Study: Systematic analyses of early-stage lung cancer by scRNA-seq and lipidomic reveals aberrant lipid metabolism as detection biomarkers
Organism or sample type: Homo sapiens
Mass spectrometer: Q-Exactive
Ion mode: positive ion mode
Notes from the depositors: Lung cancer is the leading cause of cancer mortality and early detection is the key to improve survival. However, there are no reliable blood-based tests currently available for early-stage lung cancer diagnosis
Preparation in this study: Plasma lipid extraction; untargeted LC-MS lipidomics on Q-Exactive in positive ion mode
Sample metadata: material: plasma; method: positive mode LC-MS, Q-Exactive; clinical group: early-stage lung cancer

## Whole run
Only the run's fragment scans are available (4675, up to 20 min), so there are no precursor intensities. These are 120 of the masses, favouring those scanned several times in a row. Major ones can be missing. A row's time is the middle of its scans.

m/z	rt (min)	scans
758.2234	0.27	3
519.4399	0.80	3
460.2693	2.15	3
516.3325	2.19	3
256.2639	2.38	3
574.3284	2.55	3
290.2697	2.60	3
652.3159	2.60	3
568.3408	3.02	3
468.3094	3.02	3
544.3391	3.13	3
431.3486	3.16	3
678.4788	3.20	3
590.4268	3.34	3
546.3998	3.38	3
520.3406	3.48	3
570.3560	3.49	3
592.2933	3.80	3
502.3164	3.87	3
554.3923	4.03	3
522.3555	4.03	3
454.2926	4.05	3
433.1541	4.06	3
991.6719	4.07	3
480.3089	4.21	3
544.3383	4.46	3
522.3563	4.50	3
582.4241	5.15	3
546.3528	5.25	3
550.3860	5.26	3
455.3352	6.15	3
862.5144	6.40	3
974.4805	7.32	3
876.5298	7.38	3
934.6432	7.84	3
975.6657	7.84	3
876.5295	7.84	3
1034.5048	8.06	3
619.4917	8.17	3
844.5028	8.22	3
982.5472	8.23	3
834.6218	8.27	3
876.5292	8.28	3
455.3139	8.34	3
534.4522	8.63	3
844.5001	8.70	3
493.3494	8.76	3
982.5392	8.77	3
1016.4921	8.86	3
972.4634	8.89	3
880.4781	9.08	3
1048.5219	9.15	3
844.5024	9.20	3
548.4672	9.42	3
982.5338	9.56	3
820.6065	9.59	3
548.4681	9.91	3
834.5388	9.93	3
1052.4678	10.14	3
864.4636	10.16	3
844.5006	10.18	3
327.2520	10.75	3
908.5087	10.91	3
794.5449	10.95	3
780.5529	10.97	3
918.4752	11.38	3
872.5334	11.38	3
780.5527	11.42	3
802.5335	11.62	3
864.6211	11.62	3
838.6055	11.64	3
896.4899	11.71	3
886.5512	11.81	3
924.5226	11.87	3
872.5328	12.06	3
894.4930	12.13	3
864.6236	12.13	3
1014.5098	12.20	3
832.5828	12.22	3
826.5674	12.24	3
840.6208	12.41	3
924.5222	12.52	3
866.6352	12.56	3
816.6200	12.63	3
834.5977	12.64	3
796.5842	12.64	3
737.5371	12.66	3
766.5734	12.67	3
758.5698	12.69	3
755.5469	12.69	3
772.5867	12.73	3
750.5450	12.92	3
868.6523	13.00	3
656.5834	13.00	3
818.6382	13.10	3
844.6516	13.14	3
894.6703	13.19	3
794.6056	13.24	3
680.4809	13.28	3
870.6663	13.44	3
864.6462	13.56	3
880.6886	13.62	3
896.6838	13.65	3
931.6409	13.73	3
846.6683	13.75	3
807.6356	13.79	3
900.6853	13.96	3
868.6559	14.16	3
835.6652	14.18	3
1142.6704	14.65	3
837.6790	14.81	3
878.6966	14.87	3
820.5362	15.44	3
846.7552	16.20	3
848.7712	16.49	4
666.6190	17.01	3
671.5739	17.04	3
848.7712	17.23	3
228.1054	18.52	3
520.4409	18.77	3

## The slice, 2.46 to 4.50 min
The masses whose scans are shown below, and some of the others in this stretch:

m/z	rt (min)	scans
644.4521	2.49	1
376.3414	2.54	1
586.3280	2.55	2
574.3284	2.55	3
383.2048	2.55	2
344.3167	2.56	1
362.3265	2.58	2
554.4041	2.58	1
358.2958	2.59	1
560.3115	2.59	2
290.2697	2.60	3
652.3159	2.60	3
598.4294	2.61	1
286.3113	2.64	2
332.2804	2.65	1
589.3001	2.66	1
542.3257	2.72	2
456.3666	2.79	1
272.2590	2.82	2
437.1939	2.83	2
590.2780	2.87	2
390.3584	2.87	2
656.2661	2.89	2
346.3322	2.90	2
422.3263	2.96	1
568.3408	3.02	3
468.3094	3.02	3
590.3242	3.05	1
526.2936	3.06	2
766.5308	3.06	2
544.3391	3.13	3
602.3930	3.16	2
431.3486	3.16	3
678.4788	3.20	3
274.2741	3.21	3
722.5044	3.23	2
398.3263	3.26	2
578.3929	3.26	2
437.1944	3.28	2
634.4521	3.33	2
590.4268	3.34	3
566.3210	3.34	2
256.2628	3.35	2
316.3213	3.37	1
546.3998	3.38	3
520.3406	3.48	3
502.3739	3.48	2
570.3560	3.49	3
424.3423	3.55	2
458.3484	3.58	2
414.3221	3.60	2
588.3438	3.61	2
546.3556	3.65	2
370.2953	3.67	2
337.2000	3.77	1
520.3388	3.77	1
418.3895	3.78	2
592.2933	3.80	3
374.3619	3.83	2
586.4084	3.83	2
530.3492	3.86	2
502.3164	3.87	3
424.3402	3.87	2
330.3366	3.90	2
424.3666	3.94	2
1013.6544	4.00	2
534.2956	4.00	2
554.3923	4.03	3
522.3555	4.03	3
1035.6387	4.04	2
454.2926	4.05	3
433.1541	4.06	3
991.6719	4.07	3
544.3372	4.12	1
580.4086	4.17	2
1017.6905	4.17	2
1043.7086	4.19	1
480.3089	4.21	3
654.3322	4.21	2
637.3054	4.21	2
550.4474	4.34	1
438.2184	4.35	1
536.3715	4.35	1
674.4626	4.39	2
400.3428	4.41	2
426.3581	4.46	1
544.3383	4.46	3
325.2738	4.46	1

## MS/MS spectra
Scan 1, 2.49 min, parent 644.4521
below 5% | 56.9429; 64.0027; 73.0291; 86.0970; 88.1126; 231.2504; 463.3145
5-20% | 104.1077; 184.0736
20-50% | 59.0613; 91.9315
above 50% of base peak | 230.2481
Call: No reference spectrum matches. No confident formula. Fragments with one fitting formula: 104.1077 C5H14NO+, 59.0613 C2H7N2+.

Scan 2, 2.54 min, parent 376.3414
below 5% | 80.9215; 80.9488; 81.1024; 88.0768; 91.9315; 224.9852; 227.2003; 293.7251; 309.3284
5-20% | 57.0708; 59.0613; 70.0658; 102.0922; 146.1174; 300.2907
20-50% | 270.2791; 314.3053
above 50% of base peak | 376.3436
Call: Peaks explained: 314.3053 C19H40NO2+, 270.2791 C17H36NO+, 57.0708 C4H9+. Likely formula C21H45NO4 ([M+H]+, ion C21H46NO4+). (p = 0.87).
Possible structures for C21H45NO4 [M+H]+ (probability):
CCCCCCCCCCCCCN(CCOCCO)CCOCCO (in silico): 20%
none of these: 80%

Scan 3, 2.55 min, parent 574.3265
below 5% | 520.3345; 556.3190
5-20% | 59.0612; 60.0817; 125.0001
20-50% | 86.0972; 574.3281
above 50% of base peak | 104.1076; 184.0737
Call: Fragments: 104.1076 C5H14NO+, 86.0972 C5H12N+, 60.0817 C3H10N+. The ion is C26H54ClNO8P+. (p = 0.90). Class: Glycerophospholipids.
Possible structures for C26H54ClNO8P [M]+ (probability):
CCCCCCCCC(O)C(Cl)CCCCCCCC(=O)OC(CO)CO[P+]([O-])(O)OCC[N+](C)(C)C: 14%
none of these: 86%

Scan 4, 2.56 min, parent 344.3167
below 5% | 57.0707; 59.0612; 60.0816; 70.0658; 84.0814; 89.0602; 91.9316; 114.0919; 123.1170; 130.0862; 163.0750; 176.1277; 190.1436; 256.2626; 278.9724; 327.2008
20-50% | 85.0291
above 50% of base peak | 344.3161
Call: Tentative composition C20H42NO3+. A better scan would help confirm this. (p = 0.88)

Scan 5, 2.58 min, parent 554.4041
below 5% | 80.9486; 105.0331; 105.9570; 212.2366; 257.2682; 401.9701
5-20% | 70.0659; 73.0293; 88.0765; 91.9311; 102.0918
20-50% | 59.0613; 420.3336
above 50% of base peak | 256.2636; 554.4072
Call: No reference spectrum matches. No confident formula. Fragments with one fitting formula: 88.0765 C4H10NO+, 73.0293 C3H5O2+, 70.0659 C4H8N+, 59.0613 C2H7N2+.

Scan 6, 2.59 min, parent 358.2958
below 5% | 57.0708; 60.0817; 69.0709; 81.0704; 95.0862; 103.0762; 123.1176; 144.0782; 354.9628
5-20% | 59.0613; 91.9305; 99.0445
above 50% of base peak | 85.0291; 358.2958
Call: Assigned ions: 103.0762 C5H11O2+, 99.0445 C5H7O2+, 85.0291 C4H5O2+, 60.0817 C3H10N+, 57.0708 C4H9+. The ion is C20H40NO4+. (p = 1.00) Class: Fatty Acyls.

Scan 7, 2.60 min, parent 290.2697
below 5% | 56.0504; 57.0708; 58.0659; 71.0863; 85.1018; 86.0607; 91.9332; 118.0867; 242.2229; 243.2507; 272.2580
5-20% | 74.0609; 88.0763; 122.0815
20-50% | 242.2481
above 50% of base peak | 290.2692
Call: Assigned ions: 242.2481 C15H32NO+, 122.0815 C4H12NO3+, 88.0763 C4H10NO+, 74.0609 C3H8NO+. Likely formula C16H35NO3 ([M+H]+, ion C16H36NO3+). (p = 0.90).
Possible structures for C16H35NO3 [M+H]+ (probability):
N,N-bis(2-hydroxyethyl)dodecan-1-amine oxide, CCCCCCCCCCCC[N+]([O-])(CCO)CCO: 49%
none of these: 51%

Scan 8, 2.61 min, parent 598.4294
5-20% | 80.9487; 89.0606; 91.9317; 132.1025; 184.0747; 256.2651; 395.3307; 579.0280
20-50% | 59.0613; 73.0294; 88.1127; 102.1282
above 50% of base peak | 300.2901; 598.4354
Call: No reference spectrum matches. No confident formula. Fragments with one fitting formula: 102.1282 C6H16N+, 89.0606 C4H9O2+, 88.1127 C5H14N+, 73.0294 C3H5O2+, 59.0613 C2H7N2+.

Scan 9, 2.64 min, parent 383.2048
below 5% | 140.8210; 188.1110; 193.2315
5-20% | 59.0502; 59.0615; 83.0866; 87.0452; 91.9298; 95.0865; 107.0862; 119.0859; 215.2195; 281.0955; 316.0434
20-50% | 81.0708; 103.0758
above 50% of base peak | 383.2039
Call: Tentatively Tributyl citrate, CCCCOC(=O)CC(O)(CC(=O)OCCCC)C(=O)OCCCC (C18H32O7, [M+Na]+). A better scan would help confirm this. (p = 0.57).
Possible structures for C18H32O7 [M+Na]+ (probability):
Tributyl citrate, CCCCOC(=O)CC(O)(CC(=O)OCCCC)C(=O)OCCCC: 57%
none of these: 43%

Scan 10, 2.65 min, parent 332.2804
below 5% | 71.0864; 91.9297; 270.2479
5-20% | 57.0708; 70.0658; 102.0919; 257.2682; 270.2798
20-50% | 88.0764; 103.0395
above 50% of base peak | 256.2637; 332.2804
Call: Peaks explained: 270.2798 C17H36NO+, 256.2637 C16H34NO+, 103.0395 C4H7O3+, 102.0919 C5H12NO+, 88.0764 C4H10NO+, 70.0658 C4H8N+. Tentative composition C18H38NO4+. (p = 0.73)

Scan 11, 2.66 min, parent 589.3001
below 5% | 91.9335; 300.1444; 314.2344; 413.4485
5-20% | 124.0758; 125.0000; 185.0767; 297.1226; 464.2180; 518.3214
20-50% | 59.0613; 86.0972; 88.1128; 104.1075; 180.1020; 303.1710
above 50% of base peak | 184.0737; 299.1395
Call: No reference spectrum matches. No confident formula. Fragments with one fitting formula: 104.1075 C5H14NO+, 88.1128 C5H14N+, 86.0972 C5H12N+, 59.0613 C2H7N2+. Often a marker: 104.1075 (choline); isomers are possible.

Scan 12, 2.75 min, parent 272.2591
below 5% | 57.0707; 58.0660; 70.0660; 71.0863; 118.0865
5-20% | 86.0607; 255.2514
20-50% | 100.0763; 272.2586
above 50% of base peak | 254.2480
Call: Peaks explained: 254.2480 C16H32NO+, 100.0763 C5H10NO+, 86.0607 C4H8NO+. Likely formula C16H33NO2 ([M+H]+, ion C16H34NO2+). (p = 0.81).
Possible structures for C16H33NO2 [M+H]+ (probability):
CCCCCCCCCCCCN1CCOC(O)C1 (in silico): 11%
none of these: 89%

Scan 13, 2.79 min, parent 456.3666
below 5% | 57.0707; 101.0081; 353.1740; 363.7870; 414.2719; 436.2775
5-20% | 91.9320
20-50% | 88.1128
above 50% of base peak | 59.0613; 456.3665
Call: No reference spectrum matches. No confident formula. Fragments with one fitting formula: 88.1128 C5H14N+, 59.0613 C2H7N2+.

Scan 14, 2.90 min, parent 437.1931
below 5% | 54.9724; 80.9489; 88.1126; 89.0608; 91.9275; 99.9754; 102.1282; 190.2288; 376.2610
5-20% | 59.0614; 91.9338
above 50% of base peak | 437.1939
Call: Tentative composition C24H30NaO6+. A better scan would help confirm this.

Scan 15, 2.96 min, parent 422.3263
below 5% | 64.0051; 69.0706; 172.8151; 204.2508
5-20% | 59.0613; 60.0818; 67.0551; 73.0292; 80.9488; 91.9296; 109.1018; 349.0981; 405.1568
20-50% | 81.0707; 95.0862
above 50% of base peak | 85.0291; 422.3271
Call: Fragment formulas: 95.0862 C7H11+, 85.0291 C4H5O2+, 81.0707 C6H9+. The ion is C25H44NO4+. (p = 1.00) Class: Fatty Acyls.

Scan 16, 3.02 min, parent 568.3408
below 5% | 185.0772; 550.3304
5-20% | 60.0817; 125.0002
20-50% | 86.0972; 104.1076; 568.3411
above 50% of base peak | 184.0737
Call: Peaks explained: 184.0737 C5H15NO4P+, 125.0002 C2H6O4P+, 104.1076 C5H14NO+, 86.0972 C5H12N+. Fragments are those of a lysophosphatidylcholine. Mass fits LPC 22:6, C30H50NO7P, as [M+H]+. The chain is known only by its carbons and double bonds.

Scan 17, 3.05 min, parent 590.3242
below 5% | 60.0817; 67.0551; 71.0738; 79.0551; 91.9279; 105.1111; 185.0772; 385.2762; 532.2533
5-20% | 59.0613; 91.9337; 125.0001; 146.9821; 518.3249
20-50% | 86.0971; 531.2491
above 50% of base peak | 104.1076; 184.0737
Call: Elutes with scan 16, and the two masses fit one molecule, C30H50NO7P, as [M+H]+ there and [M+Na]+ here. That would make the ion C30H50NNaO7P+.

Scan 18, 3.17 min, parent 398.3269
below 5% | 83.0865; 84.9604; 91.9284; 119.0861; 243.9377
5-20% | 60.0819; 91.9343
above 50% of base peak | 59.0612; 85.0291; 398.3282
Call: Fragment formulas: 85.0291 C4H5O2+, 60.0819 C3H10N+. The ion is C23H44NO4+. (p = 1.00) Class: Fatty Acyls.

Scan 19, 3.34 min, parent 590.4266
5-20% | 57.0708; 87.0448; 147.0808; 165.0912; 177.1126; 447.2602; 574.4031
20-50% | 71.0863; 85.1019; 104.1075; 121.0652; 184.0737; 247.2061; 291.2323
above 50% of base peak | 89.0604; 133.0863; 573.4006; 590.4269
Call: Assigned ions: 573.4006 C31H57O9+, 291.2323 C19H31O2+, 247.2061 C17H27O+, 121.0652 C8H9O+, 85.1019 C6H13+, 71.0863 C5H11+. The ion is best explained as C31H60NO9+.

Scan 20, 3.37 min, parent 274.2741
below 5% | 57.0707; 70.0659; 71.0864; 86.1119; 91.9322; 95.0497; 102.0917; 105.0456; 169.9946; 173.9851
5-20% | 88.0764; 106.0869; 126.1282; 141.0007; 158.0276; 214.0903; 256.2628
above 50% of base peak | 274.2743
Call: Fragments: 256.2628 C16H34NO+, 71.0864 C5H11+, 57.0707 C4H9+. The ion is C16H36NO2+. (p = 1.00) Class: Fatty Acyls.

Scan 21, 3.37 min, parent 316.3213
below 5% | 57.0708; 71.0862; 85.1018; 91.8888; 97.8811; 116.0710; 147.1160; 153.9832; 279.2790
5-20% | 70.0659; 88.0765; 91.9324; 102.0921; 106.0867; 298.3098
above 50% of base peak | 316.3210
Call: Peaks explained: 298.3098 C19H40NO+, 85.1018 C6H13+, 71.0862 C5H11+. The ion is C19H42NO2+. (p = 1.00)

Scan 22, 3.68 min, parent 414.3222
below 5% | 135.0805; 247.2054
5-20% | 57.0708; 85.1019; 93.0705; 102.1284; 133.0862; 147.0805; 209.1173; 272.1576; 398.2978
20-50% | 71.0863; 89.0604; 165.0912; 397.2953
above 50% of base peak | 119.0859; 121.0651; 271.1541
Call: Assigned ions: 271.1541 C14H23O5+, 121.0651 C8H9O+, 119.0859 C9H11+. The ion is C23H44NO5+. (p = 1.00)

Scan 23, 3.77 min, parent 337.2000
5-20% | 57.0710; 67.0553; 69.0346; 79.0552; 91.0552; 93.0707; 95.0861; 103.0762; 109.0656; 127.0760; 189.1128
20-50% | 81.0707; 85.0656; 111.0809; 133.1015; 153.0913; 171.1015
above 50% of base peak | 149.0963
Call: Likely formula C19H28O5 ([M+H]+, ion C19H29O5+). (p = 0.92)

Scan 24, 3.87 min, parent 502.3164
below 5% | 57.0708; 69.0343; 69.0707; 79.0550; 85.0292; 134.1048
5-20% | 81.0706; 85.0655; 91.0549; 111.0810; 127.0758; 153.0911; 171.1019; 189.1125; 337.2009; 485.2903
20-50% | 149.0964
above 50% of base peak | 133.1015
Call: Diagnostic: 91.0549 benzyl/tropylium. [M+NH4]+ of C29H40O6; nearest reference c1(C2OC(C(O)CO)C3OC(c4ccc(CCC)cc4)OC(CCC)C3O2)ccc(CCC)cc1, or a close isomer.

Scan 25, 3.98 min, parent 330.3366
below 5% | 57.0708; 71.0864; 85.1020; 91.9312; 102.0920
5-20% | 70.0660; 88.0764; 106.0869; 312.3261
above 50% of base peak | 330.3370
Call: Assigned ions: 312.3261 C20H42NO+, 85.1020 C6H13+, 71.0864 C5H11+, 57.0708 C4H9+. The ion is C20H44NO2+. (p = 1.00)

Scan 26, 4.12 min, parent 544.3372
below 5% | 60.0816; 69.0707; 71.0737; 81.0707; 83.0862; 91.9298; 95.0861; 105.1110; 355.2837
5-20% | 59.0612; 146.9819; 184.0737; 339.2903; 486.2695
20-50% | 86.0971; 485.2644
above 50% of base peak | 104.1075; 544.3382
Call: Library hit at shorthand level: LPC 18:1 | C26H52NO7P | [M+Na]+. The chain is known only by its carbons and double bonds. (lysophosphatidylcholine)

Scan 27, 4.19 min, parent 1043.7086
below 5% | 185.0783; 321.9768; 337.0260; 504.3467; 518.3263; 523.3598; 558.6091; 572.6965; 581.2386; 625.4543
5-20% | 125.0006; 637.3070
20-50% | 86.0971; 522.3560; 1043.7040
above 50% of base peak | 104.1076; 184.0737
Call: Elutes with scan 26, and the two masses fit one molecule, C26H52NO7P, as [M+Na]+ there and [2M+H]+ here. So this ion is probably C52H105N2O14P2+.

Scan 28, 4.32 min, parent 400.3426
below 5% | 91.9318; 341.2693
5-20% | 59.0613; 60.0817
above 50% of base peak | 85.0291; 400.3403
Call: Assigned ions: 341.2693 C20H37O4+, 85.0291 C4H5O2+, 60.0817 C3H10N+. [M+H]+ of CAR 16:0, C23H45NO4; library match, given at the level the spectrum supports. Class: acylcarnitine.

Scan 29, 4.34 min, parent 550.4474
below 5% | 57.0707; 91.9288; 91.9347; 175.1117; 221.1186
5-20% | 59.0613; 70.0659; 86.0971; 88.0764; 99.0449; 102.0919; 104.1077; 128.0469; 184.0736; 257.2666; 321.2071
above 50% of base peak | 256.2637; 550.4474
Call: Fragments: 321.2071 C19H29O4+, 256.2637 C16H34NO+. C33H60NO5+ fits the precursor's mass; [M+H]+ of C33H59NO5. Structure not assigned.

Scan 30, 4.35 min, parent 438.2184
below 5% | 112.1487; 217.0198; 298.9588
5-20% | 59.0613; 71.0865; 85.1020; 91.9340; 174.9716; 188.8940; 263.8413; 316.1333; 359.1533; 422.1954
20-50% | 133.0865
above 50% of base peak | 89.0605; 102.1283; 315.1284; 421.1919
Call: Peaks explained: 421.1919 C21H35Cl2O4+, 359.1533 C19H29Cl2O2+, 217.0198 C10H11Cl2O+, 174.9716 C7H5Cl2O+, 85.1020 C6H13+, 71.0865 C5H11+. The ion is C21H38Cl2NO4+. (p = 0.91) Class: Benzene and substituted derivatives.

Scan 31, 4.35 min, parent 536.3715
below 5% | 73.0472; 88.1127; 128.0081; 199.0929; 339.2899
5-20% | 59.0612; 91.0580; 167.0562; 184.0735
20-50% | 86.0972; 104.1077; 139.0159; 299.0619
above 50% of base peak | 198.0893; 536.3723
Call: Assigned product ions: 198.0893 C6H17NO4P+, 184.0735 C5H15NO4P+, 139.0159 C3H8O4P+, 104.1077 C5H14NO+, 88.1127 C5H14N+, 86.0972 C5H12N+. The ion is C27H55NO7P+. (p = 0.99). Class: Glycerophospholipids.
Possible structures for C27H55NO7P [M]+ (probability):
CCCCCCCCC=CCCCCCCCC(=O)OCC(O)COP(=O)(OC)OCC[N+](C)(C)C: 47%
CCCCCCCCC=CCCCCCCCC(=O)OC(CO)COP(=O)(OC)OCC[N+](C)(C)C (in silico): 5%
none of these: 48%

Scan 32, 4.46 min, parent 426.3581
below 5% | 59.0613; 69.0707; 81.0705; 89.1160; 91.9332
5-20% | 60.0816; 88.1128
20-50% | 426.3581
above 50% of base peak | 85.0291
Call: Marker ions: 85.0291 acylcarnitine marker, 60.0816 protonated trimethylamine. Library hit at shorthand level: CAR 18:1 | C25H47NO4 | [M+H]+.

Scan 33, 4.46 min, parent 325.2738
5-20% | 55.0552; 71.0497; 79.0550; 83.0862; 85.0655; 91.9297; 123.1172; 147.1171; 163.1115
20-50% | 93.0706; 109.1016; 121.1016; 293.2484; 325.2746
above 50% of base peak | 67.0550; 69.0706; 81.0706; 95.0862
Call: Peaks explained: 293.2484 C19H33O2+, 109.1016 C8H13+, 95.0862 C7H11+, 81.0706 C6H9+, 69.0706 C5H9+, 67.0550 C5H7+. The ion is C20H37O3+. (p = 0.99)

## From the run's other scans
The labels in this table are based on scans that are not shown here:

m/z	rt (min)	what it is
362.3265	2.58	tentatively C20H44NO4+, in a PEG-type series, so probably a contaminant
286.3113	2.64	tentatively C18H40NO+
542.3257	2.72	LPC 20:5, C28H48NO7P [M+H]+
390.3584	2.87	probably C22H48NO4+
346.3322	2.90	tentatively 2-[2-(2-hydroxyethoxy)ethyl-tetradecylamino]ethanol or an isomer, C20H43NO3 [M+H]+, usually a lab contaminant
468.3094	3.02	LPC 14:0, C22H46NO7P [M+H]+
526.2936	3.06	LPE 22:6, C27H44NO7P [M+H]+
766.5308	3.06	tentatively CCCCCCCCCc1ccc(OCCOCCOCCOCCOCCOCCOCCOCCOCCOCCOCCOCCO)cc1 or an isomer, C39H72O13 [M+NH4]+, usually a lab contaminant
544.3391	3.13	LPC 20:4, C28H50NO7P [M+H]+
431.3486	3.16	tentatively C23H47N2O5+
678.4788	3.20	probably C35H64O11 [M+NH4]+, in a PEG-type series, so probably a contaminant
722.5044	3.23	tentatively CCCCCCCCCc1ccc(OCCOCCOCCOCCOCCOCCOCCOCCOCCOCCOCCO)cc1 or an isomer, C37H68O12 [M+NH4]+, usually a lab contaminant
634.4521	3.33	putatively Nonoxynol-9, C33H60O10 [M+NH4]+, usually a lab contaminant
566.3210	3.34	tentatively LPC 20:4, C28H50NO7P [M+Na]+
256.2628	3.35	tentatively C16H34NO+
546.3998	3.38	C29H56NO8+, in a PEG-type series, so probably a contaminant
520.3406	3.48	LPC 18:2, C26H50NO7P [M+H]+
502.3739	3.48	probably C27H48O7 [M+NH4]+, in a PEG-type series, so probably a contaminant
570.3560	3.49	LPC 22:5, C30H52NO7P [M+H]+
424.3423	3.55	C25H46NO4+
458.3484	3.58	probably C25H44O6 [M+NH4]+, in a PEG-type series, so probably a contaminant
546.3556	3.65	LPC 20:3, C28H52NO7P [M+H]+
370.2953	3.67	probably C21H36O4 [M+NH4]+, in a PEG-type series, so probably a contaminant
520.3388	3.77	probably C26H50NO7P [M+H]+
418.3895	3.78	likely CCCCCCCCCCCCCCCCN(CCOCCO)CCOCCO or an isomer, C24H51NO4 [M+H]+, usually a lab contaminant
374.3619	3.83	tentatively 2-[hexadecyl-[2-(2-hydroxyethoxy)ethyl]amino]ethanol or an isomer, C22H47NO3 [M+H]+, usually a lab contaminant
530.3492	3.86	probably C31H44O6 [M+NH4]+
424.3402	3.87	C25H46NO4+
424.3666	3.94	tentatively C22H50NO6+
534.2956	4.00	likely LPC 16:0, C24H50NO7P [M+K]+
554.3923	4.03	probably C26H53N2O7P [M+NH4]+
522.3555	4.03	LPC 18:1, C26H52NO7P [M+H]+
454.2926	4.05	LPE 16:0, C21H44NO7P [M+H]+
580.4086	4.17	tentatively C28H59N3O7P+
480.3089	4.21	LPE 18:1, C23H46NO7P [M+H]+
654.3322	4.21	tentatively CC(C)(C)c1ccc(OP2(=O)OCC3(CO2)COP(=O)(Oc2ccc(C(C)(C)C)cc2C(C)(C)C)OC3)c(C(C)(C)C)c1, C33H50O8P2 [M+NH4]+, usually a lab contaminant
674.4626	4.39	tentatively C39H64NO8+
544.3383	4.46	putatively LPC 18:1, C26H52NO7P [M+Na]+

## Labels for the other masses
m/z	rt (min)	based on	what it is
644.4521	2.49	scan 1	unknown
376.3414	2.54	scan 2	probably C21H45NO4 [M+H]+
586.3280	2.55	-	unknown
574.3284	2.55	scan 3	C26H54ClNO8P+
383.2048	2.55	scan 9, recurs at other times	tentatively Tributyl citrate, C18H32O7 [M+Na]+, usually a lab contaminant (perhaps background, or a peak's tail)
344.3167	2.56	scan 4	tentatively C20H42NO3+
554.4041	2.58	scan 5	unknown
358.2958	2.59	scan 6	C20H40NO4+
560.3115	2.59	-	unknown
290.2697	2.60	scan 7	probably C16H35NO3 [M+H]+
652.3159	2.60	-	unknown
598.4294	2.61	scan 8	unknown
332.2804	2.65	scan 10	tentatively C18H38NO4+
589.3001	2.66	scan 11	unknown
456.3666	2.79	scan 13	unknown
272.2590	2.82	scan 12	probably C16H33NO2 [M+H]+
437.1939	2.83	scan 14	tentatively C24H30NaO6+
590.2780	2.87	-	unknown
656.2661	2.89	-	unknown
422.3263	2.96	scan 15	C25H44NO4+
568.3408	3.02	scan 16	LPC 22:6, C30H50NO7P [M+H]+
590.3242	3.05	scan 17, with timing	probably [M+Na]+ of the molecule that gives 568.3408 (LPC 22:6)
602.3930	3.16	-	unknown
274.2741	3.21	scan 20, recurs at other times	C16H36NO2+ (perhaps background, or a peak's tail)
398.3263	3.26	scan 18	C23H44NO4+
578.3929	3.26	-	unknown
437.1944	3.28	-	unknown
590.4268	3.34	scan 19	C31H60NO9+, in a PEG-type series, so probably a contaminant
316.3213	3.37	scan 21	C19H42NO2+
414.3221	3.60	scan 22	C23H44NO5+, in a PEG-type series, so probably a contaminant
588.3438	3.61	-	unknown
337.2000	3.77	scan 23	probably C19H28O5 [M+H]+
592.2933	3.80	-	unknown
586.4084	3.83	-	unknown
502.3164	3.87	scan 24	tentatively CCCc1ccc(C2OC(C(O)CO)C3OC(c4ccc(CCC)cc4)OC(CCC)C3O2)cc1 or an isomer, C29H40O6 [M+NH4]+
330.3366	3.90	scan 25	C20H44NO2+
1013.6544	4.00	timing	probably [2M+Na]+ of the molecule that gives 534.2956 (likely LPC 16:0)
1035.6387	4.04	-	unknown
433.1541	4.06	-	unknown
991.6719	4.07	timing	probably [2M+H]+ of the molecule that gives 534.2956 (likely LPC 16:0)
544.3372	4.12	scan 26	putatively LPC 18:1, C26H52NO7P [M+Na]+
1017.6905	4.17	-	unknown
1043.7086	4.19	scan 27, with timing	probably [2M+H]+ of the molecule that gives 544.3372 (putatively LPC 18:1)
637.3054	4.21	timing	probably [M+H]+ of the molecule that gives 654.3322 (C33H50O8P2), usually a lab contaminant
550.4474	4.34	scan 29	probably C33H59NO5 [M+H]+
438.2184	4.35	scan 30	C21H38Cl2NO4+
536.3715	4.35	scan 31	C27H55NO7P+
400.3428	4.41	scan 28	putatively CAR 16:0, C23H45NO4 [M+H]+
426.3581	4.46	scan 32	putatively CAR 18:1, C25H47NO4 [M+H]+
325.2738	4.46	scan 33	C20H37O3+

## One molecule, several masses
- At 3.02 min, 2 masses probably come from one molecule, LPC 22:6 (C30H50NO7P): 568.3408 [M+H]+ and 590.3242 [M+Na]+.
- At 4.00 min, 3 masses probably come from one molecule, likely LPC 16:0 (C24H50NO7P): 534.2956 [M+K]+, 991.6719 [2M+H]+ and 1013.6544 [2M+Na]+.
- At 4.12 min, 2 masses probably come from one molecule, putatively LPC 18:1 (C26H52NO7P): 544.3372 [M+Na]+ and 1043.7086 [2M+H]+.
- At 4.21 min, 2 masses probably come from one molecule, tentatively CC(C)(C)c1ccc(OP2(=O)OCC3(CO2)COP(=O)(Oc2ccc(C(C)(C)C)cc2C(C)(C)C)OC3)c(C(C)(C)C)c1 (C33H50O8P2), usually a lab contaminant: 654.3322 [M+NH4]+ and 637.3054 [M+H]+.